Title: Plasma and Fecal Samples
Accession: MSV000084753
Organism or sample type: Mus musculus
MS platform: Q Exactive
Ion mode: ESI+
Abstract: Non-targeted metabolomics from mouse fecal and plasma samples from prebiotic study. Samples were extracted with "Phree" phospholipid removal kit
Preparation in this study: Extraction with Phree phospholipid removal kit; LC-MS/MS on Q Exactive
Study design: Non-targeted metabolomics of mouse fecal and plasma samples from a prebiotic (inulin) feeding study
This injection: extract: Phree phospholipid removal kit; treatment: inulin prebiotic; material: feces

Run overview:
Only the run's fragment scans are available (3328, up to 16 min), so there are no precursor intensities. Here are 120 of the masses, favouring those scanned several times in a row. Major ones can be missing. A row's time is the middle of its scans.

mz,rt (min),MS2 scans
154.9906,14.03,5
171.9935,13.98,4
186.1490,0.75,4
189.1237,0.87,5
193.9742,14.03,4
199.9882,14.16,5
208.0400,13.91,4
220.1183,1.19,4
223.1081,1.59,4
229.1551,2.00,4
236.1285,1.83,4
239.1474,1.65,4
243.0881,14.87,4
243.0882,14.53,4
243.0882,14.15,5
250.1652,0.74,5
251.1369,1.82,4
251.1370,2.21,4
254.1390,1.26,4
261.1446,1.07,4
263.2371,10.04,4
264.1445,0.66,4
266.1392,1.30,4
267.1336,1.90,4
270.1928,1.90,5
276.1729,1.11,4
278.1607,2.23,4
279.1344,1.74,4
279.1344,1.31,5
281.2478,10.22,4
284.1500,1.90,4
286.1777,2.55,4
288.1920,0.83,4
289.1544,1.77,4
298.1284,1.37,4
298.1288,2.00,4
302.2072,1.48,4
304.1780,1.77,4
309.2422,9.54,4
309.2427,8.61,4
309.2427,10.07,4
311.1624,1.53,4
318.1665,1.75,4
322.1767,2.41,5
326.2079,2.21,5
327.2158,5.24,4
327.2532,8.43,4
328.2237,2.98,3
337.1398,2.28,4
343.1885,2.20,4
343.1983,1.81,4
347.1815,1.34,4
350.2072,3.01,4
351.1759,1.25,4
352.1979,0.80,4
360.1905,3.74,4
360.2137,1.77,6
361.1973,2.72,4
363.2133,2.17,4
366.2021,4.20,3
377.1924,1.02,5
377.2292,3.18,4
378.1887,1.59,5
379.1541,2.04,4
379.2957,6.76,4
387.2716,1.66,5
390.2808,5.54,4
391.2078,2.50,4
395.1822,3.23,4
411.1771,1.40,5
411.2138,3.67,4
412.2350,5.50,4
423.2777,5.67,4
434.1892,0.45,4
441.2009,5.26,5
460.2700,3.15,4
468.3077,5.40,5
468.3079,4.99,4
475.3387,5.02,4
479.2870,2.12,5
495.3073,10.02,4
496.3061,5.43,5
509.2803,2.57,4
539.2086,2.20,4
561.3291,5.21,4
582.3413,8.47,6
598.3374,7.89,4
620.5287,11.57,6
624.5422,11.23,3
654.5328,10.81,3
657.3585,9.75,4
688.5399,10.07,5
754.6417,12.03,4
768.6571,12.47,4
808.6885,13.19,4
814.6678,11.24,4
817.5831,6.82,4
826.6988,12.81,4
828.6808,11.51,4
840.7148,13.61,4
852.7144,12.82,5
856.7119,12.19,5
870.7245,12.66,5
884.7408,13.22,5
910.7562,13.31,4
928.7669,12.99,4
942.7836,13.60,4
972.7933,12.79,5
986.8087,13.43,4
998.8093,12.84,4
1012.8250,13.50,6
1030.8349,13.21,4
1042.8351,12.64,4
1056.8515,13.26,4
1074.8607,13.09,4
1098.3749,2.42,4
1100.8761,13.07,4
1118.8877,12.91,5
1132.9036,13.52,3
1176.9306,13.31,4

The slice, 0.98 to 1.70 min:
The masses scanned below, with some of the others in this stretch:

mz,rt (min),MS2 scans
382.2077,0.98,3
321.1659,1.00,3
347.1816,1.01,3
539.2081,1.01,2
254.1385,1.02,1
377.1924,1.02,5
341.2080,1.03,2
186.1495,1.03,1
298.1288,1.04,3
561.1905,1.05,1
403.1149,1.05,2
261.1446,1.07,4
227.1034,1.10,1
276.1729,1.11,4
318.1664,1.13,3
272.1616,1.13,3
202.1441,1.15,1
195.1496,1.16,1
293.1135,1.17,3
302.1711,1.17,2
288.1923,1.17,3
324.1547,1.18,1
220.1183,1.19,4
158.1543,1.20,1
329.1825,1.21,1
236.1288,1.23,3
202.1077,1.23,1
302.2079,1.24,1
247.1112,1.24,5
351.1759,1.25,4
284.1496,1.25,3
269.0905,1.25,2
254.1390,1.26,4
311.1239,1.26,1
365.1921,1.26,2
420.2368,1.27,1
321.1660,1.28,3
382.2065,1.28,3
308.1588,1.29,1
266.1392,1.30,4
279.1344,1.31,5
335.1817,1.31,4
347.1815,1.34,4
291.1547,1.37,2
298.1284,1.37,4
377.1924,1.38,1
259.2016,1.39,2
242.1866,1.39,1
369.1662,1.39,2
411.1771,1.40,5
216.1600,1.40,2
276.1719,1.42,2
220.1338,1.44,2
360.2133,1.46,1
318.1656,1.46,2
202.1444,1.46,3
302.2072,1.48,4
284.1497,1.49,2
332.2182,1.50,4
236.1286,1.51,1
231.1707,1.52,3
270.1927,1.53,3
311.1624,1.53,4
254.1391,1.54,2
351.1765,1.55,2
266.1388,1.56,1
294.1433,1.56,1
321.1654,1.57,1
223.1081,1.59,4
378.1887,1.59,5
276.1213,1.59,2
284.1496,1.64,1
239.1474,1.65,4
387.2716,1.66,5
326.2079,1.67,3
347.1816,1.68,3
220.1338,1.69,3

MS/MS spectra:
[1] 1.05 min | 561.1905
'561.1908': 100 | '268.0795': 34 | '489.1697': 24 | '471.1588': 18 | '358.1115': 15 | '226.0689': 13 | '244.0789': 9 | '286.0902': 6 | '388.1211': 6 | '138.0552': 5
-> [M+Na]+ of C21H34N2O14: (NAG)(DAM)-None, CC(=O)NC1C(OC2C(COC(C)=O)OC(O)C(NC(C)=O)C2OC(C)C(=O)O)OC(CO)C(O)C1O, or an isomer much like it. Confidence 0.90. Likely class: Organooxygen compounds.
Possible structures for C21H34N2O14 [M+Na]+ (probability):
(NAG)(DAM)-None, CC(=O)NC1C(OC2C(COC(C)=O)OC(O)C(NC(C)=O)C2OC(C)C(=O)O)OC(CO)C(O)C1O (48%)
(DAG)(NAM)-None, CC(=O)NC1C(OC2C(CO)OC(O)C(NC(C)=O)C2OC(C)C(=O)O)OC(COC(C)=O)C(O)C1O (7%)
not listed (45%)
Peaks:
m/z 138.0552 C7H8NO2+
m/z 226.0689 C8H13NNaO5+
m/z 244.0789 C8H15NNaO6+
m/z 268.0795 C10H15NNaO6+
m/z 286.0902 C10H17NNaO7+
m/z 358.1115 C13H21NNaO9+
m/z 388.1211 C14H23NNaO10+ (loss of C7H11NO4)
m/z 471.1588 C18H28N2NaO11+ (loss of C3H6O3)
m/z 489.1697 C18H30N2NaO12+ (loss of C3H4O2)
m/z 561.1908 C21H34N2NaO14+ (precursor)

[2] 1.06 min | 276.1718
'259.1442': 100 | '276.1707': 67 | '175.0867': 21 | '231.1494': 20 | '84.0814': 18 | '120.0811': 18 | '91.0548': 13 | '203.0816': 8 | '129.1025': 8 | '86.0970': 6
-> Ion formula C15H22N3O2+; adduct and structure open. Confidence 1.00. Likely class: Carboxylic acids and derivatives.
Possible structures for C15H21N3O2 [M+H]+ (probability):
3-(4-aminobutyl)-6-benzylpiperazine-2,5-dione, NCCCCC1NC(=O)C(Cc2ccccc2)NC1=O (41%)
not listed (59%)
Peaks:
m/z 84.0814 C5H10N+ (loss of C10H12N2O2)
m/z 86.0970 C5H12N+ (loss of C10H10N2O2)
m/z 91.0548 C7H7+ (loss of C8H15N3O2)
m/z 120.0811 C8H10N+ (loss of C7H12N2O2)
m/z 129.1025 C6H13N2O+ (loss of C9H9NO)
m/z 175.0867 C10H11N2O+ (loss of C5H11NO)
m/z 203.0816 C11H11N2O2+ (loss of C4H11N)
m/z 231.1494 C14H19N2O+ (loss of CH3NO)
m/z 259.1442 C15H19N2O2+ (loss of NH3)
m/z 276.1707 C15H22N3O2+ (precursor)

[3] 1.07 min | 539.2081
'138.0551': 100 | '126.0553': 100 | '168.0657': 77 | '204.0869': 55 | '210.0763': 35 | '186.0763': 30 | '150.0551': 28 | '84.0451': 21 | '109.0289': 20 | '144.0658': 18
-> Appears at about the same time as scan 1, and the two masses fit one molecule, C21H34N2O14, as [M+Na]+ there and [M+H]+ here. [M+H]+ of (NAG)(DAM)-None (C21H34N2O14); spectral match. CC(=O)NC1C(OC2C(COC(C)=O)OC(O)C(NC(C)=O)C2OC(C)C(=O)O)OC(CO)C(O)C1O.
Peaks:
m/z 84.0451 C4H6NO+
m/z 109.0289 C6H5O2+
m/z 126.0553 C6H8NO2+
m/z 138.0551 C7H8NO2+
m/z 144.0658 C6H10NO3+
m/z 150.0551 C8H8NO2+
m/z 168.0657 C8H10NO3+
m/z 186.0763 C8H12NO4+
m/z 204.0869 C8H14NO5+ HexNAc oxonium
m/z 210.0763 C10H12NO4+

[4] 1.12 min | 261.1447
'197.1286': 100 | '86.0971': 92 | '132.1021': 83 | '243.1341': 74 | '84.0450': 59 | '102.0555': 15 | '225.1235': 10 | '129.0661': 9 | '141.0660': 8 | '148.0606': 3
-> C11H21N2O5+; most likely C11H20N2O5 as [M+H]+. No structure assigned. Confidence 0.98. Likely class: Carboxylic acids and derivatives.
Possible structures for C11H20N2O5 [M+H]+ (probability):
Glu-Leu, CC(C)CC(NC(=O)C(N)CCC(=O)O)C(=O)O (50%)
glutamylisoleucine, CCC(C)C(NC(=O)C(N)CCC(=O)O)C(=O)O (4%)
not listed (46%)
Peaks:
m/z 84.0450 C4H6NO+ (loss of C7H15NO4)
m/z 86.0971 C5H12N+ (loss of C6H9NO5)
m/z 102.0555 C4H8NO2+ (loss of C7H13NO3)
m/z 129.0661 C5H9N2O2+ (loss of C6H12O3)
m/z 132.1021 C6H14NO2+ (loss of C5H7NO3)
m/z 141.0660 C6H9N2O2+ (loss of C5H12O3)
m/z 197.1286 C10H17N2O2+ (loss of CH2O2 + H2O)
m/z 225.1235 C11H17N2O3+ (loss of 2 H2O)
m/z 243.1341 C11H19N2O4+ (loss of H2O)

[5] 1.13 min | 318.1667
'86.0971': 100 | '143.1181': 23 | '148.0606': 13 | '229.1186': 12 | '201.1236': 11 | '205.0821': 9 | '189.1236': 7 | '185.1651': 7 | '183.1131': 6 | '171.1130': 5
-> C13H24N3O6+; most likely C13H23N3O6 as [M+H]+. No structure assigned. Confidence 0.98.
Possible structures for C13H23N3O6 [M+H]+ (probability):
Leu-Gly-Glu, CC(C)CC(N)C(=O)NCC(=O)NC(CCC(=O)O)C(=O)O (10%)
Ile-Gly-Glu, CCC(C)C(N)C(=O)NCC(=O)NC(CCC(=O)O)C(=O)O (4%)
not listed (86%)
Peaks:
m/z 86.0971 C5H12N+
m/z 143.1181 C7H15N2O+ (loss of C6H9NO5)
m/z 148.0606 C5H10NO4+ (loss of C8H14N2O2)
m/z 171.1130 C8H15N2O2+ (loss of C5H9NO4)
m/z 183.1131 C9H15N2O2+ (loss of C4H9NO4)
m/z 185.1651 C10H21N2O+ (loss of C3H3NO5)
m/z 189.1236 C8H17N2O3+ (loss of C5H7NO3)
m/z 201.1236 C9H17N2O3+ (loss of C4H7NO3)
m/z 205.0821 C7H13N2O5+ (loss of C6H11NO)
m/z 229.1186 C10H17N2O4+ (loss of C3H7NO2)

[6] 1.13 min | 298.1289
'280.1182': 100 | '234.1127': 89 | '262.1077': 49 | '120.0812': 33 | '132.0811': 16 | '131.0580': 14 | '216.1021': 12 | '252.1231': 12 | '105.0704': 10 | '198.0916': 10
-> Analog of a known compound (O=CC(NC(Cc1ccccc1)C(=O)O)C(O)C(O)C(O)CO); mass difference -30.0106, -CH2O. Formula C14H19NO6, [M+H]+. The scaffold is a hypothesis.
Peaks:
m/z 105.0704 C8H9+ (loss of C6H11NO6)
m/z 120.0812 C8H10N+ (loss of C6H10O6)
m/z 132.0811 C9H10N+ (loss of C5H10O6)
m/z 198.0916 C13H12NO+
m/z 216.1021 C13H14NO2+
m/z 234.1127 C13H16NO3+ (loss of CH2O2 + H2O)
m/z 252.1231 C13H18NO4+ (loss of CH2O2)
m/z 262.1077 C14H16NO4+ (loss of 2 H2O)
m/z 280.1182 C14H18NO5+ (loss of H2O)

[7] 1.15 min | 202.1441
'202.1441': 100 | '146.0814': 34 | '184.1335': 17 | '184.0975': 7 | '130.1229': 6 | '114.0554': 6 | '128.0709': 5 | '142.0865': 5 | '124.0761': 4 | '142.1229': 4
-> Ion formula C10H20NO3+; adduct and structure open. Confidence 0.99.
Peaks:
m/z 114.0554 C5H8NO2+ (loss of C5H12O)
m/z 124.0761 C7H10NO+
m/z 128.0709 C6H10NO2+ (loss of C4H10O)
m/z 130.1229 C7H16NO+ (loss of C3H4O2)
m/z 142.0865 C7H12NO2+ (loss of C3H8O)
m/z 142.1229 C8H16NO+ (loss of C2H4O2)
m/z 146.0814 C6H12NO3+ (loss of C4H8)
m/z 184.1335 C10H18NO2+ (loss of H2O)
m/z 202.1441 C10H20NO3+ (precursor)

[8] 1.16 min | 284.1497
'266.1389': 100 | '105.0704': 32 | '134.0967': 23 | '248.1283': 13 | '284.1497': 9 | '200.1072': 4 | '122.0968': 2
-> C14H22NO5+; most likely C14H21NO5 as [M+H]+. No structure assigned. Confidence 0.98.
Possible structures for C14H21NO5 [M+H]+ (probability):
3,4,5,6-tetrahydroxy-2-(2-phenylethylamino)hexanal, O=CC(NCCc1ccccc1)C(O)C(O)C(O)CO (14%)
OCC1OC(O)(CNCCc2ccccc2)C(O)C1O (in silico) (5%)
OC1COC(O)(CNCCc2ccccc2)C(O)C1O (in silico) (5%)
OCC1(O)OC(CNCCc2ccccc2)C(O)C1O (3%)
not listed (73%)
Peaks:
m/z 105.0704 C8H9+ (loss of C6H13NO5)
m/z 134.0967 C9H12N+ (loss of C5H10O5)
m/z 248.1283 C14H18NO3+ (loss of 2 H2O)
m/z 266.1389 C14H20NO4+ (loss of H2O)
m/z 284.1497 C14H22NO5+ (precursor)

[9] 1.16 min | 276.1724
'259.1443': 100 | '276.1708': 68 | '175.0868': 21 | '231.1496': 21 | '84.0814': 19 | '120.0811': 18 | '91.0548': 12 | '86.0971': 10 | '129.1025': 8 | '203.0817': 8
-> Ion formula C15H22N3O2+; adduct and structure open. Confidence 1.00. Likely class: Carboxylic acids and derivatives.
Possible structures for C15H21N3O2 [M+H]+ (probability):
3-(4-aminobutyl)-6-benzylpiperazine-2,5-dione, NCCCCC1NC(=O)C(Cc2ccccc2)NC1=O (41%)
not listed (59%)
Peaks:
m/z 84.0814 C5H10N+ (loss of C10H12N2O2)
m/z 86.0971 C5H12N+ (loss of C10H10N2O2)
m/z 91.0548 C7H7+ (loss of C8H15N3O2)
m/z 120.0811 C8H10N+ (loss of C7H12N2O2)
m/z 129.1025 C6H13N2O+ (loss of C9H9NO)
m/z 175.0868 C10H11N2O+ (loss of C5H11NO)
m/z 203.0817 C11H11N2O2+ (loss of C4H11N)
m/z 231.1496 C14H19N2O+ (loss of CH3NO)
m/z 259.1443 C15H19N2O2+ (loss of NH3)
m/z 276.1708 C15H22N3O2+ (precursor)

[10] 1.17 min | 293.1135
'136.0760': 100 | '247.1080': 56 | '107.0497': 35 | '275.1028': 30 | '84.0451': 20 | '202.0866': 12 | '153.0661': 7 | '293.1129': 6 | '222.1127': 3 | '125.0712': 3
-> C14H17N2O5+; most likely C14H16N2O5 as [M+H]+. No structure assigned. Confidence 0.96. Likely class: Carboxylic acids and derivatives.
Possible structures (probability):
O=C(O)CCC1NC(=O)C(Cc2ccc(O)cc2)NC1=O as [M+H]+ (in silico) (16%)
alpha-Glutamyl-Tyrosine, NC(CCC(=O)O)C(=O)NC(Cc1ccc(O)cc1)C(=O)O as [M+H-H2O]+ (5%)
not listed (79%)
Peaks:
m/z 84.0451 C4H6NO+
m/z 107.0497 C7H7O+ (loss of C7H10N2O4)
m/z 136.0760 C8H10NO+ (loss of C6H7NO4)
m/z 153.0661 C7H9N2O2+ (loss of C7H8O3)
m/z 202.0866 C12H12NO2+ (loss of C2H5NO3)
m/z 247.1080 C13H15N2O3+ (loss of CH2O2)
m/z 275.1028 C14H15N2O4+ (loss of H2O)
m/z 293.1129 C14H17N2O5+ (precursor)

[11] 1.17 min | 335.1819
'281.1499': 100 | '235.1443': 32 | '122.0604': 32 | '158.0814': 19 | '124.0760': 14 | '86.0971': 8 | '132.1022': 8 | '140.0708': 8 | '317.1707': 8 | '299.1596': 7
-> C14H27N2O7+; most likely C14H26N2O7 as [M+H]+. No structure assigned. Confidence 0.85.
Peaks:
m/z 86.0971 C5H12N+
m/z 122.0604 C7H8NO+
m/z 124.0760 C7H10NO+
m/z 132.1022 C6H14NO2+
m/z 140.0708 C7H10NO2+ (loss of C7H17NO5)
m/z 158.0814 C7H12NO3+ (loss of C7H15NO4)
m/z 235.1443 C13H19N2O2+
m/z 281.1499 C14H21N2O4+ (loss of 3 H2O)
m/z 299.1596 C14H23N2O5+ (loss of 2 H2O)
m/z 317.1707 C14H25N2O6+ (loss of H2O)

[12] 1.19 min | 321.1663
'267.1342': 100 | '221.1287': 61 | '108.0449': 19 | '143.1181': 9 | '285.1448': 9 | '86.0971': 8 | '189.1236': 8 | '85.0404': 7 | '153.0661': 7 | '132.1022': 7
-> C13H25N2O7+; most likely C13H24N2O7 as [M+H]+. No structure assigned. Confidence 0.93.
Peaks:
m/z 85.0404 C3H5N2O+
m/z 86.0971 C5H12N+
m/z 108.0449 C6H6NO+
m/z 132.1022 C6H14NO2+ (loss of C7H11NO5)
m/z 143.1181 C7H15N2O+ (loss of C6H10O6)
m/z 153.0661 C7H9N2O2+
m/z 189.1236 C8H17N2O3+ (loss of C5H8O4)
m/z 221.1287 C12H17N2O2+
m/z 267.1342 C13H19N2O4+ (loss of 3 H2O)
m/z 285.1448 C13H21N2O5+ (loss of 2 H2O)

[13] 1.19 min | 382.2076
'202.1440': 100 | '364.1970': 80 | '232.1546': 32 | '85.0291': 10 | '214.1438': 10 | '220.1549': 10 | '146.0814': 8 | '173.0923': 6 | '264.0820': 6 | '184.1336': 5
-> C16H32NO9+; most likely C16H31NO9 as [M+H]+. No structure assigned. Confidence 0.93.
Peaks:
m/z 85.0291 C4H5O2+
m/z 146.0814 C6H12NO3+
m/z 184.1336 C10H18NO2+ (loss of C6H14O7)
m/z 202.1440 C10H20NO3+ (loss of C6H12O6)
m/z 214.1438 C11H20NO3+ (loss of C5H12O6)
m/z 220.1549 C10H22NO4+ (loss of C6H10O5)
m/z 232.1546 C11H22NO4+ (loss of C5H10O5)
m/z 364.1970 C16H30NO8+ (loss of H2O)

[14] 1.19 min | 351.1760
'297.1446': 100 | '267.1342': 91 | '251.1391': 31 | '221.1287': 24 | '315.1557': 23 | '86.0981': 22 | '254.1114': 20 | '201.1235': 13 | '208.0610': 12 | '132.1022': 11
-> C14H27N2O8+; most likely C14H26N2O8 as [M+H]+. No structure assigned. Confidence 0.98.
Peaks:
m/z 132.1022 C6H14NO2+
m/z 201.1235 C9H17N2O3+ (loss of C5H10O5)
m/z 221.1287 C12H17N2O2+
m/z 251.1391 C13H19N2O3+
m/z 267.1342 C13H19N2O4+
m/z 297.1446 C14H21N2O5+ (loss of 3 H2O)
m/z 315.1557 C14H23N2O6+ (loss of 2 H2O)

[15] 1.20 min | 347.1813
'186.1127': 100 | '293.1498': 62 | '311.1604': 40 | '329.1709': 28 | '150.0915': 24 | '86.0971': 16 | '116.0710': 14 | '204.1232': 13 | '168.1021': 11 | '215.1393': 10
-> C15H27N2O7+; most likely C15H26N2O7 as [M+H]+. No structure assigned. Confidence 0.76. Likely class: Carboxylic acids and derivatives.
Peaks:
m/z 86.0971 C5H12N+
m/z 116.0710 C5H10NO2+
m/z 150.0915 C9H12NO+ (loss of C6H15NO6)
m/z 168.1021 C9H14NO2+ (loss of C6H13NO5)
m/z 186.1127 C9H16NO3+ (loss of C6H11NO4)
m/z 204.1232 C9H18NO4+ (loss of C6H9NO3)
m/z 215.1393 C10H19N2O3+ (loss of C5H8O4)
m/z 293.1498 C15H21N2O4+ (loss of 3 H2O)
m/z 311.1604 C15H23N2O5+ (loss of 2 H2O)
m/z 329.1709 C15H25N2O6+ (loss of H2O)

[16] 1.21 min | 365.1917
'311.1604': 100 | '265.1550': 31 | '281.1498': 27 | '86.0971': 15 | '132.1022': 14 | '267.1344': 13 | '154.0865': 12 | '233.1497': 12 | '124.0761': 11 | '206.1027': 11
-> C15H29N2O8+; most likely C15H28N2O8 as [M+H]+. No structure assigned. Confidence 0.74.
Peaks:
m/z 86.0971 C5H12N+
m/z 124.0761 C7H10NO+
m/z 132.1022 C6H14NO2+
m/z 154.0865 C8H12NO2+
m/z 206.1027 C8H16NO5+ (loss of C7H13NO3)
m/z 233.1497 C10H21N2O4+ (loss of C5H8O4)
m/z 265.1550 C14H21N2O3+
m/z 267.1344 C13H19N2O4+
m/z 281.1498 C14H21N2O4+
m/z 311.1604 C15H23N2O5+ (loss of 3 H2O)

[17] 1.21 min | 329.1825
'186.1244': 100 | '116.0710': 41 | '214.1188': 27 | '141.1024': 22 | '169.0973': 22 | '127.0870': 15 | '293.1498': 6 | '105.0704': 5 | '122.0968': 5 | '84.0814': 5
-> [M+H]+ of C14H24N4O5; a weak lead is Asn-Val-Pro, CC(C)C(NC(=O)C(N)CC(N)=O)C(=O)N1CCCC1C(=O)O or something close to it. Confidence 0.53. Likely class: Carboxylic acids and derivatives.
Peaks:
m/z 84.0814 C5H10N+
m/z 105.0704 C8H9+
m/z 116.0710 C5H10NO2+
m/z 122.0968 C8H12N+
m/z 127.0870 C6H11N2O+
m/z 141.1024 C7H13N2O+ (loss of C7H12N2O4)
m/z 169.0973 C8H13N2O2+ (loss of C6H12N2O3)
m/z 186.1244 C8H16N3O2+ (loss of C6H9NO3)
m/z 214.1188 C9H16N3O3+ (loss of C5H9NO2)

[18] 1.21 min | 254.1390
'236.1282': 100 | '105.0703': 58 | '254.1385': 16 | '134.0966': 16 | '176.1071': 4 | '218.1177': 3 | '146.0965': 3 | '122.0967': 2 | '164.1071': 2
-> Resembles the [M+H]+ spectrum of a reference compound (OCC(O)C(O)C(O)CNCCc1ccccc1, m/z 256.1543); the precursor differs by -H2. So [M+H]+ of C13H19NO4. Likely change: two fewer hydrogens (one more ring or double bond).
Peaks:
m/z 105.0703 C8H9+ (loss of C5H11NO4)
m/z 122.0967 C8H12N+ (loss of C5H8O4)
m/z 134.0966 C9H12N+ (loss of C4H8O4)
m/z 146.0965 C10H12N+ (loss of C3H8O4)
m/z 164.1071 C10H14NO+ (loss of C3H6O3)
m/z 218.1177 C13H16NO2+ (loss of 2 H2O)
m/z 236.1282 C13H18NO3+ (loss of H2O)
m/z 254.1385 C13H20NO4+ (precursor)

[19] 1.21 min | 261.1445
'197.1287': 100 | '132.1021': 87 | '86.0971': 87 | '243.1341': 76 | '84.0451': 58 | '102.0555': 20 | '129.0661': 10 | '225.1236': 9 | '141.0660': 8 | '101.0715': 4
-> C11H21N2O5+; most likely C11H20N2O5 as [M+H]+. No structure assigned. Confidence 0.98.
Possible structures for C11H20N2O5 [M+H]+ (probability):
Glu-Leu, CC(C)CC(NC(=O)C(N)CCC(=O)O)C(=O)O (50%)
glutamylisoleucine, CCC(C)C(NC(=O)C(N)CCC(=O)O)C(=O)O (4%)
not listed (46%)
Peaks:
m/z 84.0451 C4H6NO+ (loss of C7H15NO4)
m/z 86.0971 C5H12N+ (loss of C6H9NO5)
m/z 102.0555 C4H8NO2+ (loss of C7H13NO3)
m/z 129.0661 C5H9N2O2+ (loss of C6H12O3)
m/z 132.1021 C6H14NO2+ (loss of C5H7NO3)
m/z 141.0660 C6H9N2O2+ (loss of C5H12O3)
m/z 197.1287 C10H17N2O2+ (loss of CH2O2 + H2O)
m/z 225.1236 C11H17N2O3+ (loss of 2 H2O)
m/z 243.1341 C11H19N2O4+ (loss of H2O)

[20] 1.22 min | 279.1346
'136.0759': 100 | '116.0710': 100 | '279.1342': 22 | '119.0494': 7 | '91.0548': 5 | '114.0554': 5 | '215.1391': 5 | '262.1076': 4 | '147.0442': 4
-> tyrosyl-proline, C14H18N2O4, [M+H]+, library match (level 2). SMILES NC(Cc1ccc(O)cc1)C(=O)N1CCCC1C(=O)O Regioisomers cannot be ruled out by MS2.
Peaks:
m/z 91.0548 C7H7+ benzyl/tropylium
m/z 114.0554 C5H8NO2+ (loss of C9H11NO2)
m/z 116.0710 C5H10NO2+ (loss of C9H9NO2)
m/z 119.0494 C8H7O+ (loss of C6H12N2O3)
m/z 136.0759 C8H10NO+ tyrosine immonium
m/z 147.0442 C9H7O2+ (loss of C5H12N2O2)
m/z 262.1076 C14H16NO4+ (loss of NH3)
m/z 279.1342 C14H19N2O4+ (precursor)

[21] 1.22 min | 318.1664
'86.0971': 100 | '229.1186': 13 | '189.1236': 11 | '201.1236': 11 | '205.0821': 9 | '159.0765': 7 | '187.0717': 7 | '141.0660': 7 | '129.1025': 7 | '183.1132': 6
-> C13H24N3O6+; most likely C13H23N3O6 as [M+H]+. No structure assigned. Confidence 0.95.
Possible structures for C13H23N3O6 [M+H]+ (probability):
Glu-Gly-Ile, CCC(C)C(NC(=O)CNC(=O)C(N)CCC(=O)O)C(=O)O (9%)
Glu-Gly-Leu, CC(C)CC(NC(=O)CNC(=O)C(N)CCC(=O)O)C(=O)O (4%)
Gly-Glu-Ile, CCC(C)C(NC(=O)C(CCC(=O)O)NC(=O)CN)C(=O)O (4%)
Gly-Glu-Leu, CC(C)CC(NC(=O)C(CCC(=O)O)NC(=O)CN)C(=O)O (3%)
not listed (80%)
Peaks:
m/z 86.0971 C5H12N+
m/z 129.1025 C6H13N2O+ (loss of C7H11NO5)
m/z 141.0660 C6H9N2O2+ (loss of C7H15NO4)
m/z 159.0765 C6H11N2O3+ (loss of C7H13NO3)
m/z 183.1132 C9H15N2O2+ (loss of C4H9NO4)
m/z 187.0717 C7H11N2O4+ (loss of C6H13NO2)
m/z 189.1236 C8H17N2O3+ (loss of C5H7NO3)
m/z 201.1236 C9H17N2O3+ (loss of C4H7NO3)
m/z 205.0821 C7H13N2O5+ (loss of C6H11NO)
m/z 229.1186 C10H17N2O4+ (loss of C3H7NO2)

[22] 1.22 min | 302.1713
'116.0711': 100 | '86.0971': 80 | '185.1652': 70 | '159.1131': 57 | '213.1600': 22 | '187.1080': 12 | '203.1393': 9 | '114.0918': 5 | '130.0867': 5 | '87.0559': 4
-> C13H24N3O5+; most likely C13H23N3O5 as [M+H]+. No structure assigned. Confidence 0.99. Likely class: Carboxylic acids and derivatives.
Peaks:
m/z 86.0971 C5H12N+
m/z 87.0559 C3H7N2O+
m/z 114.0918 C6H12NO+ (loss of C7H12N2O4)
m/z 116.0711 C5H10NO2+ (loss of C8H14N2O3)
m/z 130.0867 C6H12NO2+ (loss of C7H12N2O3)
m/z 159.1131 C7H15N2O2+ (loss of C6H9NO3)
m/z 185.1652 C10H21N2O+ (loss of C3H3NO4)
m/z 187.1080 C8H15N2O3+ (loss of C5H9NO2)
m/z 203.1393 C9H19N2O3+ (loss of C4H5NO2)
m/z 213.1600 C11H21N2O2+ (loss of C2H3NO3)

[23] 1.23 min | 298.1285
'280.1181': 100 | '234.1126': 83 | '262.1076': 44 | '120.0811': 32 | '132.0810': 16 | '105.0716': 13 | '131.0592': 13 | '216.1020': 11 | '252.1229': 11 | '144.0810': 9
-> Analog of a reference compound (O=CC(NC(Cc1ccccc1)C(=O)O)C(O)C(O)C(O)CO); mass difference -30.0106, -CH2O. That gives C14H19NO6 ([M+H]+). The link is tentative.
Peaks:
m/z 120.0811 C8H10N+ (loss of C6H10O6)
m/z 132.0810 C9H10N+ (loss of C5H10O6)
m/z 144.0810 C10H10N+ (loss of C4H10O6)
m/z 216.1020 C13H14NO2+
m/z 234.1126 C13H16NO3+ (loss of CH2O2 + H2O)
m/z 252.1229 C13H18NO4+ (loss of CH2O2)
m/z 262.1076 C14H16NO4+ (loss of 2 H2O)
m/z 280.1181 C14H18NO5+ (loss of H2O)

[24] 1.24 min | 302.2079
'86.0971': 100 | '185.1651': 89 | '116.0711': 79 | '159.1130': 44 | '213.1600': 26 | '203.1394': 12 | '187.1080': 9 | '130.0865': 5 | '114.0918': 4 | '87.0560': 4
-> C14H28N3O4+; most likely C14H27N3O4 as [M+H]+. No structure assigned. Confidence 0.95.
Possible structures for C14H27N3O4 [M+H]+ (probability):
Ile-Val-Ala, CCC(C)C(N)C(=O)NC(C(=O)NC(C)C(=O)O)C(C)C (6%)
Leu-Val-Ala, CC(C)CC(N)C(=O)NC(C(=O)NC(C)C(=O)O)C(C)C (4%)
not listed (90%)
Peaks:
m/z 86.0971 C5H12N+
m/z 114.0918 C6H12NO+ (loss of C8H16N2O3)
m/z 116.0711 C5H10NO2+ (loss of C9H18N2O2)
m/z 130.0865 C6H12NO2+ (loss of C8H16N2O2)
m/z 159.1130 C7H15N2O2+ (loss of C7H13NO2)
m/z 185.1651 C10H21N2O+ (loss of C4H7NO3)
m/z 187.1080 C8H15N2O3+ (loss of C6H13NO)
m/z 203.1394 C9H19N2O3+ (loss of C5H9NO)
m/z 213.1600 C11H21N2O2+ (loss of C3H7NO2)

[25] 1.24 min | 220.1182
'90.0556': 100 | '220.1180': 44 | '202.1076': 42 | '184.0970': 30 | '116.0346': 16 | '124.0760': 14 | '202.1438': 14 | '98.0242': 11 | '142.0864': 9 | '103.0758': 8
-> [M+H]+, C9H17NO5, CC(C)(CO)C(O)C(=O)NCCC(=O)O, pantothenic acid [level 2].
Peaks:
m/z 90.0556 C3H8NO2+ (loss of C6H10O3)
m/z 98.0242 C4H4NO2+
m/z 103.0758 C5H11O2+ (loss of C4H7NO3)
m/z 116.0346 C4H6NO3+ (loss of C5H12O2)
m/z 124.0760 C7H10NO+
m/z 142.0864 C7H12NO2+ (loss of C2H6O3)
m/z 184.0970 C9H14NO3+ (loss of 2 H2O)
m/z 202.1076 C9H16NO4+ (loss of H2O)
m/z 220.1180 C9H18NO5+ (precursor)

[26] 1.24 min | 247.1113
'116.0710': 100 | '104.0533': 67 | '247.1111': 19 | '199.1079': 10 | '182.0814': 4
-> Ion formula C10H19N2O3S+; adduct and structure open. Confidence 1.00. Likely class: Carboxylic acids and derivatives.
Peaks:
m/z 104.0533 C4H10NS+ (loss of C6H9NO3)
m/z 116.0710 C5H10NO2+ (loss of C5H9NOS)
m/z 199.1079 C9H15N2O3+ (loss of CH4S)
m/z 247.1111 C10H19N2O3S+ (precursor)

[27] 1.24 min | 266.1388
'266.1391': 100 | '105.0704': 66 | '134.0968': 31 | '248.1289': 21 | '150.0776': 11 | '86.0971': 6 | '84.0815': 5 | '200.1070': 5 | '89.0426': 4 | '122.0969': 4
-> Comes out with scan 8, and the two masses fit one molecule, C14H21NO5, as [M+H]+ there and [M+H-H2O]+ here. The ion is then C14H20NO4+.
Peaks:
m/z 84.0815 C5H10N+ (loss of C9H10O4)
m/z 86.0971 C5H12N+ (loss of C9H8O4)
m/z 105.0704 C8H9+ (loss of C6H11NO4)
m/z 122.0969 C8H12N+ (loss of C6H8O4)
m/z 134.0968 C9H12N+ (loss of C5H8O4)
m/z 200.1070 C13H14NO+
m/z 248.1289 C14H18NO3+ (loss of H2O)
m/z 266.1391 C14H20NO4+ (precursor)

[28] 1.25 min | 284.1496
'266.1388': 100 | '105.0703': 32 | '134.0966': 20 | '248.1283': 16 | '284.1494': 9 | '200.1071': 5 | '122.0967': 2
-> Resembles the [M+H]+ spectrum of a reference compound (OCC(O)C(O)C(O)C(CO)NCCc1ccccc1, m/z 286.1649); the precursor differs by -H2. Ion C14H22NO5+, neutral C14H21NO5. Most simply two fewer hydrogens (one more ring or double bond), position undetermined.
Peaks:
m/z 105.0703 C8H9+ (loss of C6H13NO5)
m/z 122.0967 C8H12N+ (loss of C6H10O5)
m/z 134.0966 C9H12N+ (loss of C5H10O5)
m/z 248.1283 C14H18NO3+ (loss of 2 H2O)
m/z 266.1388 C14H20NO4+ (loss of H2O)
m/z 284.1494 C14H22NO5+ (precursor)

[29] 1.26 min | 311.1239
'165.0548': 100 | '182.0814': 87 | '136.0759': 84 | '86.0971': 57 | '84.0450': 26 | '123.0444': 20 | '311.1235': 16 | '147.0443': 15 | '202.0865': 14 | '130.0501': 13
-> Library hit: Glutamyltyrosine; C14H18N2O6; [M+H]+; NC(CCC(O)=NC(Cc1ccc(O)cc1)C(=O)O)C(=O)O. (Organic acids and derivatives / Carboxylic acids and derivatives).
Peaks:
m/z 84.0450 C4H6NO+
m/z 123.0444 C7H7O2+ (loss of C7H12N2O4)
m/z 130.0501 C5H8NO3+ (loss of C9H11NO3)
m/z 136.0759 C8H10NO+ tyrosine immonium
m/z 147.0443 C9H7O2+ (loss of C5H12N2O4)
m/z 165.0548 C9H9O3+ (loss of C5H10N2O3)
m/z 182.0814 C9H12NO3+ (loss of C5H7NO3)
m/z 202.0865 C12H12NO2+ (loss of C2H7NO4)
m/z 311.1235 C14H19N2O6+ (precursor)

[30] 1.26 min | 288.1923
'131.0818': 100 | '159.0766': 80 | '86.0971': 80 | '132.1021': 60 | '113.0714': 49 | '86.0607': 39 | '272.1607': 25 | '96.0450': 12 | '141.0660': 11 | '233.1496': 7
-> C13H26N3O4+; most likely C13H25N3O4 as [M+H]+. No structure assigned. Confidence 0.96.
Peaks:
m/z 86.0607 C4H8NO+
m/z 86.0971 C5H12N+
m/z 96.0450 C5H6NO+ (loss of C8H20N2O3)
m/z 113.0714 C5H9N2O+ (loss of C8H17NO3)
m/z 131.0818 C5H11N2O2+ (loss of C8H15NO2)
m/z 132.1021 C6H14NO2+ (loss of C7H12N2O2)
m/z 141.0660 C6H9N2O2+ (loss of C7H17NO2)
m/z 159.0766 C6H11N2O3+ (loss of C7H15NO)
m/z 233.1496 C10H21N2O4+ (loss of C3H5N)
m/z 272.1607 C12H22N3O4+ (loss of CH4)

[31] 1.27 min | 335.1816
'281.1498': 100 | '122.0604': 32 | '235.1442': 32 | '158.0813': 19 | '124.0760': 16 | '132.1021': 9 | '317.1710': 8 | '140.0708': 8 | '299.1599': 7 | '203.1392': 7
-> C14H27N2O7+; most likely C14H26N2O7 as [M+H]+. No structure assigned. Confidence 0.85.
Peaks:
m/z 122.0604 C7H8NO+
m/z 124.0760 C7H10NO+
m/z 132.1021 C6H14NO2+
m/z 140.0708 C7H10NO2+ (loss of C7H17NO5)
m/z 158.0813 C7H12NO3+ (loss of C7H15NO4)
m/z 203.1392 C9H19N2O3+ (loss of C5H8O4)
m/z 235.1442 C13H19N2O2+
m/z 281.1498 C14H21N2O4+ (loss of 3 H2O)
m/z 299.1599 C14H23N2O5+ (loss of 2 H2O)
m/z 317.1710 C14H25N2O6+ (loss of H2O)

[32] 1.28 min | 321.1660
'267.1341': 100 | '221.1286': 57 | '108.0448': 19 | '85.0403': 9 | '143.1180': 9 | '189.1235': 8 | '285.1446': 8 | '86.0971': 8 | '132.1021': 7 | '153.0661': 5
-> C13H25N2O7+; most likely C13H24N2O7 as [M+H]+. No structure assigned. Confidence 0.93.
Peaks:
m/z 85.0403 C3H5N2O+
m/z 86.0971 C5H12N+
m/z 108.0448 C6H6NO+
m/z 132.1021 C6H14NO2+ (loss of C7H11NO5)
m/z 143.1180 C7H15N2O+ (loss of C6H10O6)
m/z 153.0661 C7H9N2O2+
m/z 189.1235 C8H17N2O3+ (loss of C5H8O4)
m/z 221.1286 C12H17N2O2+
m/z 267.1341 C13H19N2O4+ (loss of 3 H2O)
m/z 285.1446 C13H21N2O5+ (loss of 2 H2O)

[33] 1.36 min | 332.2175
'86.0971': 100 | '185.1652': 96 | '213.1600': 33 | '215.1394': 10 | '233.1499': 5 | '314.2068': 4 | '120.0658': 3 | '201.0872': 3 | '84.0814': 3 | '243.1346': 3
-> [M+H]+ of C15H29N3O5; a weak lead is Leu-Val-Thr, CC(C)CC(N)C(=O)NC(C(=O)NC(C(=O)O)C(C)O)C(C)C or something close to it. Confidence 0.50. Likely class: Polypeptides.
Possible structures for C15H29N3O5 [M+H]+ (probability):
Leu-Val-Thr, CC(C)CC(N)C(=O)NC(C(=O)NC(C(=O)O)C(C)O)C(C)C (9%)
Val-Leu-Thr, CC(C)CC(NC(=O)C(N)C(C)C)C(=O)NC(C(=O)O)C(C)O (5%)
Ile-Val-Thr, CCC(C)C(N)C(=O)NC(C(=O)NC(C(=O)O)C(C)O)C(C)C (4%)
not listed (82%)
Peaks:
m/z 86.0971 C5H12N+
m/z 185.1652 C10H21N2O+ (loss of C5H9NO4)
m/z 213.1600 C11H21N2O2+ (loss of C4H9NO3)
m/z 215.1394 C10H19N2O3+ (loss of C5H11NO2)
m/z 233.1499 C10H21N2O4+ (loss of C5H9NO)
m/z 314.2068 C15H28N3O4+ (loss of H2O)

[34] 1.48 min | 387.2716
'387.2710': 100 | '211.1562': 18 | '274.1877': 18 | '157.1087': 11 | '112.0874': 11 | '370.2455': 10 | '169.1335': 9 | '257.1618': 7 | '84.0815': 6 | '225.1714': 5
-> C17H35N6O4+; most likely C17H34N6O4 as [M+H]+. No structure assigned. Confidence 0.99. Likely class: Polypeptides.
Peaks:
m/z 84.0815 C5H10N+
m/z 112.0874 C5H10N3+
m/z 157.1087 C6H13N4O+
m/z 169.1335 C9H17N2O+
m/z 211.1562 C10H19N4O+ (loss of C7H16N2O3)
m/z 225.1714 C11H21N4O+ (loss of C6H14N2O3)
m/z 257.1618 C11H21N4O3+ (loss of C6H14N2O)
m/z 274.1877 C11H24N5O3+ (loss of C6H11NO)
m/z 370.2455 C17H32N5O4+ (loss of NH3)
m/z 387.2710 C17H35N6O4+ (precursor)

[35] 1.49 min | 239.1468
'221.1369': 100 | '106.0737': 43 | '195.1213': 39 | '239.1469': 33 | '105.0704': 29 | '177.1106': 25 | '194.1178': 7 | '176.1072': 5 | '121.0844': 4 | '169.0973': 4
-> Ion formula C13H20NO3+; adduct and structure open. What was isolated is the M+1 isotope of that ion.

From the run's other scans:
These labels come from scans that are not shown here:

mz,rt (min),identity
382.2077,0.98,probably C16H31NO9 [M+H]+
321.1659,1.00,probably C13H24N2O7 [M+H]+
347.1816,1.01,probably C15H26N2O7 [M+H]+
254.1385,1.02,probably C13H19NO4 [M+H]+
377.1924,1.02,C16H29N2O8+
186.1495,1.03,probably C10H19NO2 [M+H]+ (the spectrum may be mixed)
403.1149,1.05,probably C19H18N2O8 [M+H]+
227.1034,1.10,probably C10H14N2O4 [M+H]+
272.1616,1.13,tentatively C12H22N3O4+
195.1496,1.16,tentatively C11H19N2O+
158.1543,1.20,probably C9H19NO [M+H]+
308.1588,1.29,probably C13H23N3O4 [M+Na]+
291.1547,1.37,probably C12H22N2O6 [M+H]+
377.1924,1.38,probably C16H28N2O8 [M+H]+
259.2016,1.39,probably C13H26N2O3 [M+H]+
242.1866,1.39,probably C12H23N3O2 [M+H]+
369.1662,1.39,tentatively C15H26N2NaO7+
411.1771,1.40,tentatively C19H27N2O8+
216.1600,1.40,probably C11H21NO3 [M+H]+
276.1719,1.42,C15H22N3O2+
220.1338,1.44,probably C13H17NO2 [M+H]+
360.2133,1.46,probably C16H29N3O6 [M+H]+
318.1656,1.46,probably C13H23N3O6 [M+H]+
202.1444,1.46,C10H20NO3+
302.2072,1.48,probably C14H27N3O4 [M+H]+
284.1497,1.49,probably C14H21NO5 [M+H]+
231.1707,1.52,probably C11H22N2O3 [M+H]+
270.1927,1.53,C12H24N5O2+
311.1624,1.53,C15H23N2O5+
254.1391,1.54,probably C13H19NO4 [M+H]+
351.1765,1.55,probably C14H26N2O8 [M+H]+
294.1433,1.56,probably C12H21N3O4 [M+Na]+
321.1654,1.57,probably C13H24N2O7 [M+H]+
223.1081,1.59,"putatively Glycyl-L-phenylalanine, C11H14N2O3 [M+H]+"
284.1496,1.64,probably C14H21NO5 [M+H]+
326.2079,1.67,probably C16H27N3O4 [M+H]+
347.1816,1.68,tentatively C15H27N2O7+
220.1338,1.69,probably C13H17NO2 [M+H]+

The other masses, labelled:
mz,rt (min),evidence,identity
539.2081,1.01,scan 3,"putatively (NAG)(DAM)-None, C21H34N2O14 [M+H]+"
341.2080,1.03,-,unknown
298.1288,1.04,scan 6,probably C14H19NO6 [M+H]+
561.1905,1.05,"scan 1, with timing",probably [M+Na]+ of the molecule that gives 539.2081 (putatively (NAG)(DAM)-None)
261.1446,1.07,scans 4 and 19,probably C11H20N2O5 [M+H]+
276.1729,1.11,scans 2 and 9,C15H22N3O2+
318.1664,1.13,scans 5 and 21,probably C13H23N3O6 [M+H]+
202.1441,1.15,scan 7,C10H20NO3+
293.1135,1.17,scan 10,probably C14H16N2O5 [M+H]+
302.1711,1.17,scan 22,probably C13H23N3O5 [M+H]+
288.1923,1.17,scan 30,probably C13H25N3O4 [M+H]+
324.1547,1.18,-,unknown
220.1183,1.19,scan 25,"putatively pantothenic acid, C9H17NO5 [M+H]+"
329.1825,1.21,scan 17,"tentatively Asn-Val-Pro or an isomer, C14H24N4O5 [M+H]+"
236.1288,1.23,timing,probably [M+H-H2O]+ of the molecule that gives 254.1390 (C13H19NO4)
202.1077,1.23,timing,probably [M+H-H2O]+ of the molecule that gives 220.1183 (putatively pantothenic acid)
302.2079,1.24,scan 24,probably C14H27N3O4 [M+H]+
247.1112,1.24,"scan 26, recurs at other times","C10H19N2O3S+ (perhaps background, or a peak's tail)"
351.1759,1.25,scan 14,probably C14H26N2O8 [M+H]+
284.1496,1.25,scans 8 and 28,probably C14H21NO5 [M+H]+
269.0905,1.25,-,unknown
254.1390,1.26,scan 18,probably C13H19NO4 [M+H]+
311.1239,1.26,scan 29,"putatively Glutamyltyrosine, C14H18N2O6 [M+H]+"
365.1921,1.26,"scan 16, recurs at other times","probably C15H28N2O8 [M+H]+ (perhaps background, or a peak's tail)"
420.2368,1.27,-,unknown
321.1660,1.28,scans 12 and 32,probably C13H24N2O7 [M+H]+
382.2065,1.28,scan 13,probably C16H31NO9 [M+H]+
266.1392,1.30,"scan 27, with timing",probably [M+H-H2O]+ of the molecule that gives 284.1496 (C14H21NO5)
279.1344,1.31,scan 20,"putatively tyrosyl-proline, C14H18N2O4 [M+H]+"
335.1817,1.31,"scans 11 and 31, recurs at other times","probably C14H26N2O7 [M+H]+ (perhaps background, or a peak's tail)"
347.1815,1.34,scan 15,probably C15H26N2O7 [M+H]+
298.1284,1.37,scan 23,probably C14H19NO6 [M+H]+
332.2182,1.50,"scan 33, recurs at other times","tentatively Leu-Val-Thr or an isomer, C15H29N3O5 [M+H]+ (perhaps background, or a peak's tail)"
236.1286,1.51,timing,probably [M+H-H2O]+ of the molecule that gives 254.1391 (C13H19NO4)
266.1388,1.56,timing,probably [M+H-H2O]+ of the molecule that gives 284.1497 (C14H21NO5)
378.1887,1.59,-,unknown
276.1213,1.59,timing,probably [M+Na]+ of the molecule that gives 254.1391 (C13H19NO4)
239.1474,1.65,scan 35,perhaps an isotope peak of C13H20NO3+
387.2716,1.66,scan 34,probably C17H34N6O4 [M+H]+

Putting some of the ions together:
- At 1.01 min, 2 masses probably come from one molecule, putatively (NAG)(DAM)-None (C21H34N2O14): 539.2081 [M+H]+ and 561.1905 [M+Na]+.
- At 1.19 min, 2 masses probably come from one molecule, putatively pantothenic acid (C9H17NO5): 220.1183 [M+H]+ and 202.1077 [M+H-H2O]+.
- At 1.25 min, 2 masses probably come from one molecule, C14H21NO5: 284.1496 [M+H]+ and 266.1392 [M+H-H2O]+.
- At 1.26 min, 2 masses probably come from one molecule, C13H19NO4: 254.1390 [M+H]+ and 236.1288 [M+H-H2O]+.
- At 1.49 min, 2 masses probably come from one molecule, C14H21NO5: 284.1497 [M+H]+ and 266.1388 [M+H-H2O]+.
- At 1.54 min, 3 masses probably come from one molecule, C13H19NO4: 254.1391 [M+H]+, 276.1213 [M+Na]+ and 236.1286 [M+H-H2O]+.